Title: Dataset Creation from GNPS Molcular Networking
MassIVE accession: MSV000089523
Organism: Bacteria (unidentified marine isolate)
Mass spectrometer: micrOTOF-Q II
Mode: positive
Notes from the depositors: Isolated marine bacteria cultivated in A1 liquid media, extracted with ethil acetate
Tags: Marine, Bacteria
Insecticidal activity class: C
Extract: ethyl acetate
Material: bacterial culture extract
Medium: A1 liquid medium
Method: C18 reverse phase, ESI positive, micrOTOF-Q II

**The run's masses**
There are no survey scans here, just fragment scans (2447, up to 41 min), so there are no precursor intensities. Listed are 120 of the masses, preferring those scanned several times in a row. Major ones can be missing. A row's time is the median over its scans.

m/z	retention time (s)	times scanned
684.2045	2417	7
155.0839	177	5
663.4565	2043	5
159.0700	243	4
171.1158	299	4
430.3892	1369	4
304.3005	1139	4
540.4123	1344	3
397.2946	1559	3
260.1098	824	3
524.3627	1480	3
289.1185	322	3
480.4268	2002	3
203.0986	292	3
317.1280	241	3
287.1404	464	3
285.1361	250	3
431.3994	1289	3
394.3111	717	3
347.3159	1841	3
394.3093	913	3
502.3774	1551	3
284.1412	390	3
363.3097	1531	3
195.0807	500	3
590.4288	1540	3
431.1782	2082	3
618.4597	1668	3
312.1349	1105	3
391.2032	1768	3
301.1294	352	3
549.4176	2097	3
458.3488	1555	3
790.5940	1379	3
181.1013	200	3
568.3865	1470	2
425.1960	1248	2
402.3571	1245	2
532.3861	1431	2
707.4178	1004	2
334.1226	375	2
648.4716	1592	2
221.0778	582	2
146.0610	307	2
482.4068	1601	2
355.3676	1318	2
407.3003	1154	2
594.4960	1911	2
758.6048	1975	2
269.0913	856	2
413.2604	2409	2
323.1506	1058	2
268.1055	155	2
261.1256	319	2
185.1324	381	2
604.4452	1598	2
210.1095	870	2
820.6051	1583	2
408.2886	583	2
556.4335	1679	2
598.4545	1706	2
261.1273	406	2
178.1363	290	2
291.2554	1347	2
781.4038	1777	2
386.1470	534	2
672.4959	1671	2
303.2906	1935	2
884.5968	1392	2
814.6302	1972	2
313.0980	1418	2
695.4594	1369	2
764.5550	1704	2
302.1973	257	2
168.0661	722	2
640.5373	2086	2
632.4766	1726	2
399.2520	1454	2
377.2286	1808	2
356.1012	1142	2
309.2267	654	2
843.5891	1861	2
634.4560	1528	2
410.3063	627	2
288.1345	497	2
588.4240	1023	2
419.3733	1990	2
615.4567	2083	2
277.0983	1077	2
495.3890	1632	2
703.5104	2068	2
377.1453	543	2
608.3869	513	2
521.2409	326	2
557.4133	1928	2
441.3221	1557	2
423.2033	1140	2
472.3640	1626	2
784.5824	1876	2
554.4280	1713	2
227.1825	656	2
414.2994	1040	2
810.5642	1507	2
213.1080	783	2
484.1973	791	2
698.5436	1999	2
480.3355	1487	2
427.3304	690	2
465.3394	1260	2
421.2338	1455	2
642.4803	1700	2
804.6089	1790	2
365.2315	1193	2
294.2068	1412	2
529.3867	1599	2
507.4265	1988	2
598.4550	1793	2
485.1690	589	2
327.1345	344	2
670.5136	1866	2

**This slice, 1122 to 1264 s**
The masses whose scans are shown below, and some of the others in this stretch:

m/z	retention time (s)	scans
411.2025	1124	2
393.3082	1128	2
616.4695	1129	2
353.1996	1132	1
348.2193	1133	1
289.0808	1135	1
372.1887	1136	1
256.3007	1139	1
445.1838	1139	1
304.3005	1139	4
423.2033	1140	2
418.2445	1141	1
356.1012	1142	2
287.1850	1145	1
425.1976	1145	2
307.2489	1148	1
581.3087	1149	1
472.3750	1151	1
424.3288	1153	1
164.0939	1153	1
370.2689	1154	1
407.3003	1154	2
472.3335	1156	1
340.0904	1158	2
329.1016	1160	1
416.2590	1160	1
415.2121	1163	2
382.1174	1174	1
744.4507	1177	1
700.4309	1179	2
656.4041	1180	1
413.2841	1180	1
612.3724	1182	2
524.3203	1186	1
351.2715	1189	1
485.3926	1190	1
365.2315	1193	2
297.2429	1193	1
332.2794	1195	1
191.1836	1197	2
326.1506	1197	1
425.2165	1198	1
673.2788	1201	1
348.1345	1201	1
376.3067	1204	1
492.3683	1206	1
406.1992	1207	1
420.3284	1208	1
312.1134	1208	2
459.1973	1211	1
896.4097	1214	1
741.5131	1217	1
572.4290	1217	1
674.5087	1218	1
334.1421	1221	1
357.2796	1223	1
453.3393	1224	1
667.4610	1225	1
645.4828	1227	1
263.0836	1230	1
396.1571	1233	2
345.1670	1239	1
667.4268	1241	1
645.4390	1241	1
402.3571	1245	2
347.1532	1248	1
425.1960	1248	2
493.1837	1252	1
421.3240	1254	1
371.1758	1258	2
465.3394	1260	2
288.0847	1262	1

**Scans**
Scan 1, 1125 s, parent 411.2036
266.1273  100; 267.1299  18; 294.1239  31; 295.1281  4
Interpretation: [M+H]+ of C22H26N4O4; probably CC(C)C(NC(=O)C(NC(=O)c1cc2c(cn1)[nH]c1ccccc12)C(C)C)C(=O)O or a near isomer. Confidence 0.74. Class: Carboxylic acids and derivatives.
Assigned peaks:
m/z 294.1239 C17H16N3O2+
m/z 266.1273 C16H16N3O+

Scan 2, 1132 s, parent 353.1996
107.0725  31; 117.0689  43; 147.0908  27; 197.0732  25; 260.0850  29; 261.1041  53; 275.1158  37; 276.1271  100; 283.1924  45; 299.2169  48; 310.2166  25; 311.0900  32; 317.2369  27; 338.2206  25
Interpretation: No confident match or formula.

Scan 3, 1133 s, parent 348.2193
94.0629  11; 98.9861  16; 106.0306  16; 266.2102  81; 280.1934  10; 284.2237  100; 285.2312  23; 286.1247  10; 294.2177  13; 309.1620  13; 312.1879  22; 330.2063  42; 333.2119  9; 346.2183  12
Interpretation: Mass differences fit H2O to 330.2063.

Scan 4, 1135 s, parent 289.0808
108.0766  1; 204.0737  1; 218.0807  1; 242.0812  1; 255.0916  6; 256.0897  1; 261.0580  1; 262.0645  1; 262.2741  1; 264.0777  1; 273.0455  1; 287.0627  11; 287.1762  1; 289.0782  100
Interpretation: Mass differences fit H2S to 255.0916.

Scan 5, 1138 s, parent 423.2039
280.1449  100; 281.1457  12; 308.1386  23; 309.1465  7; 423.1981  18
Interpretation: C23H27N4O4+; most likely C23H26N4O4 as [M+H]+. No structure assigned. Confidence 0.97. Class: Carboxylic acids and derivatives.
Ranked candidates for C23H26N4O4 [M+H]+:
CCC(C)C(NC(=O)c1cc2c(cn1)[nH]c1ccccc12)C(=O)N1CCCC1C(=O)O, p=0.18
CC(C)CC(NC(=O)c1cc2c(cn1)[nH]c1ccccc12)C(=O)N1CCCC1C(=O)O, p=0.15
none of these, p=0.67
Assigned peaks:
m/z 423.1981 precursor
m/z 309.1465 C20H21O3+
m/z 308.1386 C18H18N3O2+
m/z 280.1449 C17H18N3O+

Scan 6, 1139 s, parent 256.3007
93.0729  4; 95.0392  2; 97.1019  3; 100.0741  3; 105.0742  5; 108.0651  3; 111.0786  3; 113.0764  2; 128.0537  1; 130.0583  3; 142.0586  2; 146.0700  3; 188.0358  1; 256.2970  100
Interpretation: Unknown.

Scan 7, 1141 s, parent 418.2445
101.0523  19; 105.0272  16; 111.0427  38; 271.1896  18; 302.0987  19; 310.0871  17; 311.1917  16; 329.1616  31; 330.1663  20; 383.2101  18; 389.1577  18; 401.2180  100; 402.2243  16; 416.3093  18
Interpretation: Mass differences fit NH3 to 401.2180.

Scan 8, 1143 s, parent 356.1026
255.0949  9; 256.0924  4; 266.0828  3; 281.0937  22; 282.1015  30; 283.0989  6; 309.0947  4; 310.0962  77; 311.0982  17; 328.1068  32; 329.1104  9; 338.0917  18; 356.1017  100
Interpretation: C21H14N3O3+; most likely C21H13N3O3 as [M+H]+. No structure assigned. Confidence 0.96.
Ranked candidates for C21H13N3O3 [M+H]+:
O=C(O)c1cc2c([nH]c3ccccc32)c(=O)c(-c2c[nH]c3ccccc23)n1, p=0.33
Pityriacitrin B, O=C(O)c1cc2c([nH]c3ccccc32)c(C(=O)c2c[nH]c3ccccc23)n1, p=0.04
none of these, p=0.63
Assigned peaks:
m/z 356.1017 precursor
m/z 338.0917 C21H12N3O2+ (H2O lost)
m/z 328.1068 C20H14N3O2+ (CO lost)
m/z 310.0962 C20H12N3O+ (CH2O2 lost)
m/z 282.1015 C19H12N3+ (C2H2O3 lost)

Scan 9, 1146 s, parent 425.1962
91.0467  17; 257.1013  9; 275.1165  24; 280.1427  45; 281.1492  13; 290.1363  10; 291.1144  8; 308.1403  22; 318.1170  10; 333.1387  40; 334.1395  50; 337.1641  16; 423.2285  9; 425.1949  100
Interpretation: Candidate ion formulas, none certain: C26H25N4O2+, score 0.20.

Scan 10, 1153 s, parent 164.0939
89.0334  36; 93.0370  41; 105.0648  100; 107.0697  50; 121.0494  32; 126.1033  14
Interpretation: Ion formula probably C7H10N5+. Much of the strong signal is not assigned to this ion.

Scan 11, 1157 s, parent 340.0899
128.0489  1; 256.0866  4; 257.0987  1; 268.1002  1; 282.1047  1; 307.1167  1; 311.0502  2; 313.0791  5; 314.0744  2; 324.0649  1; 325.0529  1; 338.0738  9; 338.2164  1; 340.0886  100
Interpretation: Precursor ion composition C15H16F2N3O2S+; no structure assigned.
Assigned peaks:
m/z 340.0886 precursor
m/z 314.0744 C13H14F2N3O2S+ (C2H2 lost)
m/z 313.0791 C14H15F2N2O2S+ (HCN lost)
m/z 282.1047 C13H14F2N3O2+ (C2H2S lost)

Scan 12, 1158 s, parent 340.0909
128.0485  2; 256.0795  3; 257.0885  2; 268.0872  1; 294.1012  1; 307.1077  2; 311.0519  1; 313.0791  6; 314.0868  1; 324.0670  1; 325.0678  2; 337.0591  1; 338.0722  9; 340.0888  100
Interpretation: Mass differences fit HCN to 313.0791. Candidate ion formulas, none certain: C15H13F3N3O3+, score 0.14.

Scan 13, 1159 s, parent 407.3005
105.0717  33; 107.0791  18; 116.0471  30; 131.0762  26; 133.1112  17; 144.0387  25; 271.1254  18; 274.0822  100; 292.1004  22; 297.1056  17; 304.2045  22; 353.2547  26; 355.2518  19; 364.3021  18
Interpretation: Small ions: 107.0791 C3H11N2O2+.

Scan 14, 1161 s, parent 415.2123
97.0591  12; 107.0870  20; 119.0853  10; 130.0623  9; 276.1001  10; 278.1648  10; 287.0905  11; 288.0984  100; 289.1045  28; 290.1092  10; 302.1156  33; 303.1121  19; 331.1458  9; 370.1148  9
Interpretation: Ion formula probably C22H32NaO6+. A better scan would help confirm this. Confidence 0.84.
Assigned peaks:
m/z 287.0905 C14H16NaO5+
m/z 119.0853 C9H11+

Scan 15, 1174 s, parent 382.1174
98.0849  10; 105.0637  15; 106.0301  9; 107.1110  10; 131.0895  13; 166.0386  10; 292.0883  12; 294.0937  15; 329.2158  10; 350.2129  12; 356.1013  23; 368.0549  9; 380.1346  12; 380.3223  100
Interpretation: Ion formula probably C21H17N3NaO3+. This ion alone may not settle the call.

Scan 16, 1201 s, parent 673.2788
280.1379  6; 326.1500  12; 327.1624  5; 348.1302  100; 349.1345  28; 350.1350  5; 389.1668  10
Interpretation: Not annotated.

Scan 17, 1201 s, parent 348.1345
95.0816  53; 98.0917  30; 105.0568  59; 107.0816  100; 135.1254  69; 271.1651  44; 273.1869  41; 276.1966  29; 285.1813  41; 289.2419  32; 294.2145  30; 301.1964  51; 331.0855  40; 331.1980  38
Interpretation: Ion formula probably C18H19N3NaO3+. This ion alone may not settle the call. Much of the strong signal is not assigned to this ion.

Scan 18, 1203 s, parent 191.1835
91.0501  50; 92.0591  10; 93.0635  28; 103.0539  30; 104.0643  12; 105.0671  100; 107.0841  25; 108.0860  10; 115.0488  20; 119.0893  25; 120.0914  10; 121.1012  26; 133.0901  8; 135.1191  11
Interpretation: Mass differences fit C4H8 to 135.1191.

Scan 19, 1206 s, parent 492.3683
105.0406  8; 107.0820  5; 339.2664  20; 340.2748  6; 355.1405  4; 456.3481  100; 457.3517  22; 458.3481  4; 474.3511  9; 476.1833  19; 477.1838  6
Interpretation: C29H50NO5+; most likely C29H49NO5 as [M+H]+. No structure assigned. Confidence 0.84. Class: Steroids and steroid derivatives.
Assigned peaks:
m/z 474.3511 C29H48NO4+ (H2O lost)
m/z 456.3481 C29H46NO3+ (2 H2O lost)

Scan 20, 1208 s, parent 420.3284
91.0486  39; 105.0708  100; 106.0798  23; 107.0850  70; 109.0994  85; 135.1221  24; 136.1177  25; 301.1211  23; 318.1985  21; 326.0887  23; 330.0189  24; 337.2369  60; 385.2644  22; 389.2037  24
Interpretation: Candidate ion formulas, none certain: C29H42NO+, score 0.23.

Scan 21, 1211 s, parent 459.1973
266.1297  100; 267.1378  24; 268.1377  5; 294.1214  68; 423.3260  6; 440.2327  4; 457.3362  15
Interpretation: No confident match or formula.

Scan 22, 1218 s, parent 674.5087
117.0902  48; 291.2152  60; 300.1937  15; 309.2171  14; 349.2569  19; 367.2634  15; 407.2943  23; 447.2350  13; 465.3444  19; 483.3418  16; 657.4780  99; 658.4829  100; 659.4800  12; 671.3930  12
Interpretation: Mass differences fit NH3 to 657.4780. Candidate ion formulas, none certain: C37H73NO7P+, score 0.28.

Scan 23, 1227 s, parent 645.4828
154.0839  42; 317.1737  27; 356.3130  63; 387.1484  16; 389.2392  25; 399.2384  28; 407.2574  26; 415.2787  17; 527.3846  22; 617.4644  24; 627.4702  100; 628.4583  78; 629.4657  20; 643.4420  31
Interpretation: Mass differences fit H2O to 627.4702. Candidate ion formulas, none certain: C38H65N2O6+, score 0.49.

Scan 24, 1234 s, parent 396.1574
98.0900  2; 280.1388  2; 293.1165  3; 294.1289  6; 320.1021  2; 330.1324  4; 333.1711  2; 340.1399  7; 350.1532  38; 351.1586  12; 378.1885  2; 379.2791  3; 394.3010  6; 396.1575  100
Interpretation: Mass differences fit CH2O2 to 350.1532. Candidate ion formulas, none certain: C24H23NNaO3+, score 0.62; C18H26N3O5S+, score 0.28; C19H27NO6P+, score 0.09. The first would be C24H23NO3 as [M+Na]+. Under C24H23NNaO3+: fragment formulas: 350.1532 C23H21NNaO+, 294.1289 C22H16N+.

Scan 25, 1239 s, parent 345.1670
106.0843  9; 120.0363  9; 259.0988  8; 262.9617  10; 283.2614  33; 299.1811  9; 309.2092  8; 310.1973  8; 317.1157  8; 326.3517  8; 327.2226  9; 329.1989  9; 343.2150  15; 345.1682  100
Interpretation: Small ions: 106.0843 C4H12NO2+.

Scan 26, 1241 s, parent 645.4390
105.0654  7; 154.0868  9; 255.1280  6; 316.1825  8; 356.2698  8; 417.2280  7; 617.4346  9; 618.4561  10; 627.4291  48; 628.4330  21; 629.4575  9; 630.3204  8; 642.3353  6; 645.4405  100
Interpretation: Mass differences fit H2O to 627.4291. Candidate ion formulas, none certain: C39H57N4O4+, score 0.14.

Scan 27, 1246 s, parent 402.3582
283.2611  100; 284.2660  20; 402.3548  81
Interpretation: [M]+ of C23H48NO4; probably 2-hexadecanoyloxyethyl-bis(2-hydroxyethyl)-methylazanium, CCCCCCCCCCCCCCCC(=O)OCC[N+](C)(CCO)CCO or a near isomer. Confidence 0.70.
Assigned peaks:
m/z 402.3548 precursor
m/z 283.2611 C18H35O2+

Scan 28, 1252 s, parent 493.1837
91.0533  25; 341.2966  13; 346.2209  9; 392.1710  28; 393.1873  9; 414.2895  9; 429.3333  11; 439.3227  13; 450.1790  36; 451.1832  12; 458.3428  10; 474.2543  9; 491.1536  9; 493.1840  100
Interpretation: Mass differences fit HNCO to 450.1790.

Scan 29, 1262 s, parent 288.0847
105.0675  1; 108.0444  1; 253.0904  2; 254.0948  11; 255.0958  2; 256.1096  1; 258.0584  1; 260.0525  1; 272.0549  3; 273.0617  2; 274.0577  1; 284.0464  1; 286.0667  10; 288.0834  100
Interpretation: C19H14NS+; most likely C19H13NS as [M+H]+. No structure assigned.

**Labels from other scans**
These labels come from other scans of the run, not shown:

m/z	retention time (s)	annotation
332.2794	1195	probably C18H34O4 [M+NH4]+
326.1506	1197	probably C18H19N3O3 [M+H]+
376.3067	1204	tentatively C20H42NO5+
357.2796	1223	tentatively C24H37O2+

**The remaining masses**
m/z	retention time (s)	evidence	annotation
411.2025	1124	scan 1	likely CC(C)C(NC(=O)C(NC(=O)c1cc2c(cn1)[nH]c1ccccc12)C(C)C)C(=O)O or an isomer, C22H26N4O4 [M+H]+
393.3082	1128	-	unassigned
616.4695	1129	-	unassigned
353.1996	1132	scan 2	unassigned
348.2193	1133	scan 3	unassigned
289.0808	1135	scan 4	unassigned
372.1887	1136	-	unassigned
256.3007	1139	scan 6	unassigned
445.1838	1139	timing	probably [M+Na]+ of the molecule that gives 423.2033 (C23H26N4O4)
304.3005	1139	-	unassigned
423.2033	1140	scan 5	probably C23H26N4O4 [M+H]+
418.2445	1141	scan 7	unassigned
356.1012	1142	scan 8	probably C21H13N3O3 [M+H]+
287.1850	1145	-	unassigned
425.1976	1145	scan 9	unassigned
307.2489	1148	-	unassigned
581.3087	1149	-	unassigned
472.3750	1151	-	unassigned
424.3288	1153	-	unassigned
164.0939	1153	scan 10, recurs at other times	tentatively C7H10N5+ (the spectrum may be mixed) (perhaps background, or a peak's tail)
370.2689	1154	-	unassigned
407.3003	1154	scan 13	unassigned
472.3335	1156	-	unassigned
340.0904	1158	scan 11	C15H16F2N3O2S+
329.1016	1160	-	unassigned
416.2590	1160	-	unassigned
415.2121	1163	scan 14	tentatively C22H32NaO6+
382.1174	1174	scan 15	tentatively C21H17N3NaO3+
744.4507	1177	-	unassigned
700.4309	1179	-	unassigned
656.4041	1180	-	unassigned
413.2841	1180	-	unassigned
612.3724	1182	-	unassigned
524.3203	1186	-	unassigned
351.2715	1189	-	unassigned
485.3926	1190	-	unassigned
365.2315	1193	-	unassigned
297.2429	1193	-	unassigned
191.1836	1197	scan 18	unassigned
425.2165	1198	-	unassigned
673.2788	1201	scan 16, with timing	probably [2M+Na]+ of the molecule that gives 326.1506 (C18H19N3O3)
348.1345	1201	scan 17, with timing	probably [M+Na]+ of the molecule that gives 326.1506 (C18H19N3O3)
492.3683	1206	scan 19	probably C29H49NO5 [M+H]+
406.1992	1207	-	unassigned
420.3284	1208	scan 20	unassigned
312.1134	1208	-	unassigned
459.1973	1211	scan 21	unassigned
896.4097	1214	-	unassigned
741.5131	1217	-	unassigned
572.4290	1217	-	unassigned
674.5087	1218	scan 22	unassigned
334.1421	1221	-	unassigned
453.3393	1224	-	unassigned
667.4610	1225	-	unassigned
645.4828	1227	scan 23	unassigned
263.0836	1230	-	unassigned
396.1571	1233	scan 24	unassigned
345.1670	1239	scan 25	unassigned
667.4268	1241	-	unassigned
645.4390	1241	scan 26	unassigned
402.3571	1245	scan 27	likely 2-hexadecanoyloxyethyl-bis(2-hydroxyethyl)-methylazanium or an isomer, C23H48NO4 [M]+, usually a lab contaminant
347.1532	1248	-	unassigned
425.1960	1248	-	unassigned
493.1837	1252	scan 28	unassigned
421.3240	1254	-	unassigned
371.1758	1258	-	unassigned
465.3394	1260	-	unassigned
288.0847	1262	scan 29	probably C19H13NS [M+H]+

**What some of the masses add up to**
- At 1140 s, 2 masses probably come from one molecule, C23H26N4O4: 423.2033 [M+H]+ and 445.1838 [M+Na]+.
- At 1197 s, 3 masses probably come from one molecule, C18H19N3O3: 326.1506 [M+H]+, 348.1345 [M+Na]+ and 673.2788 [2M+Na]+.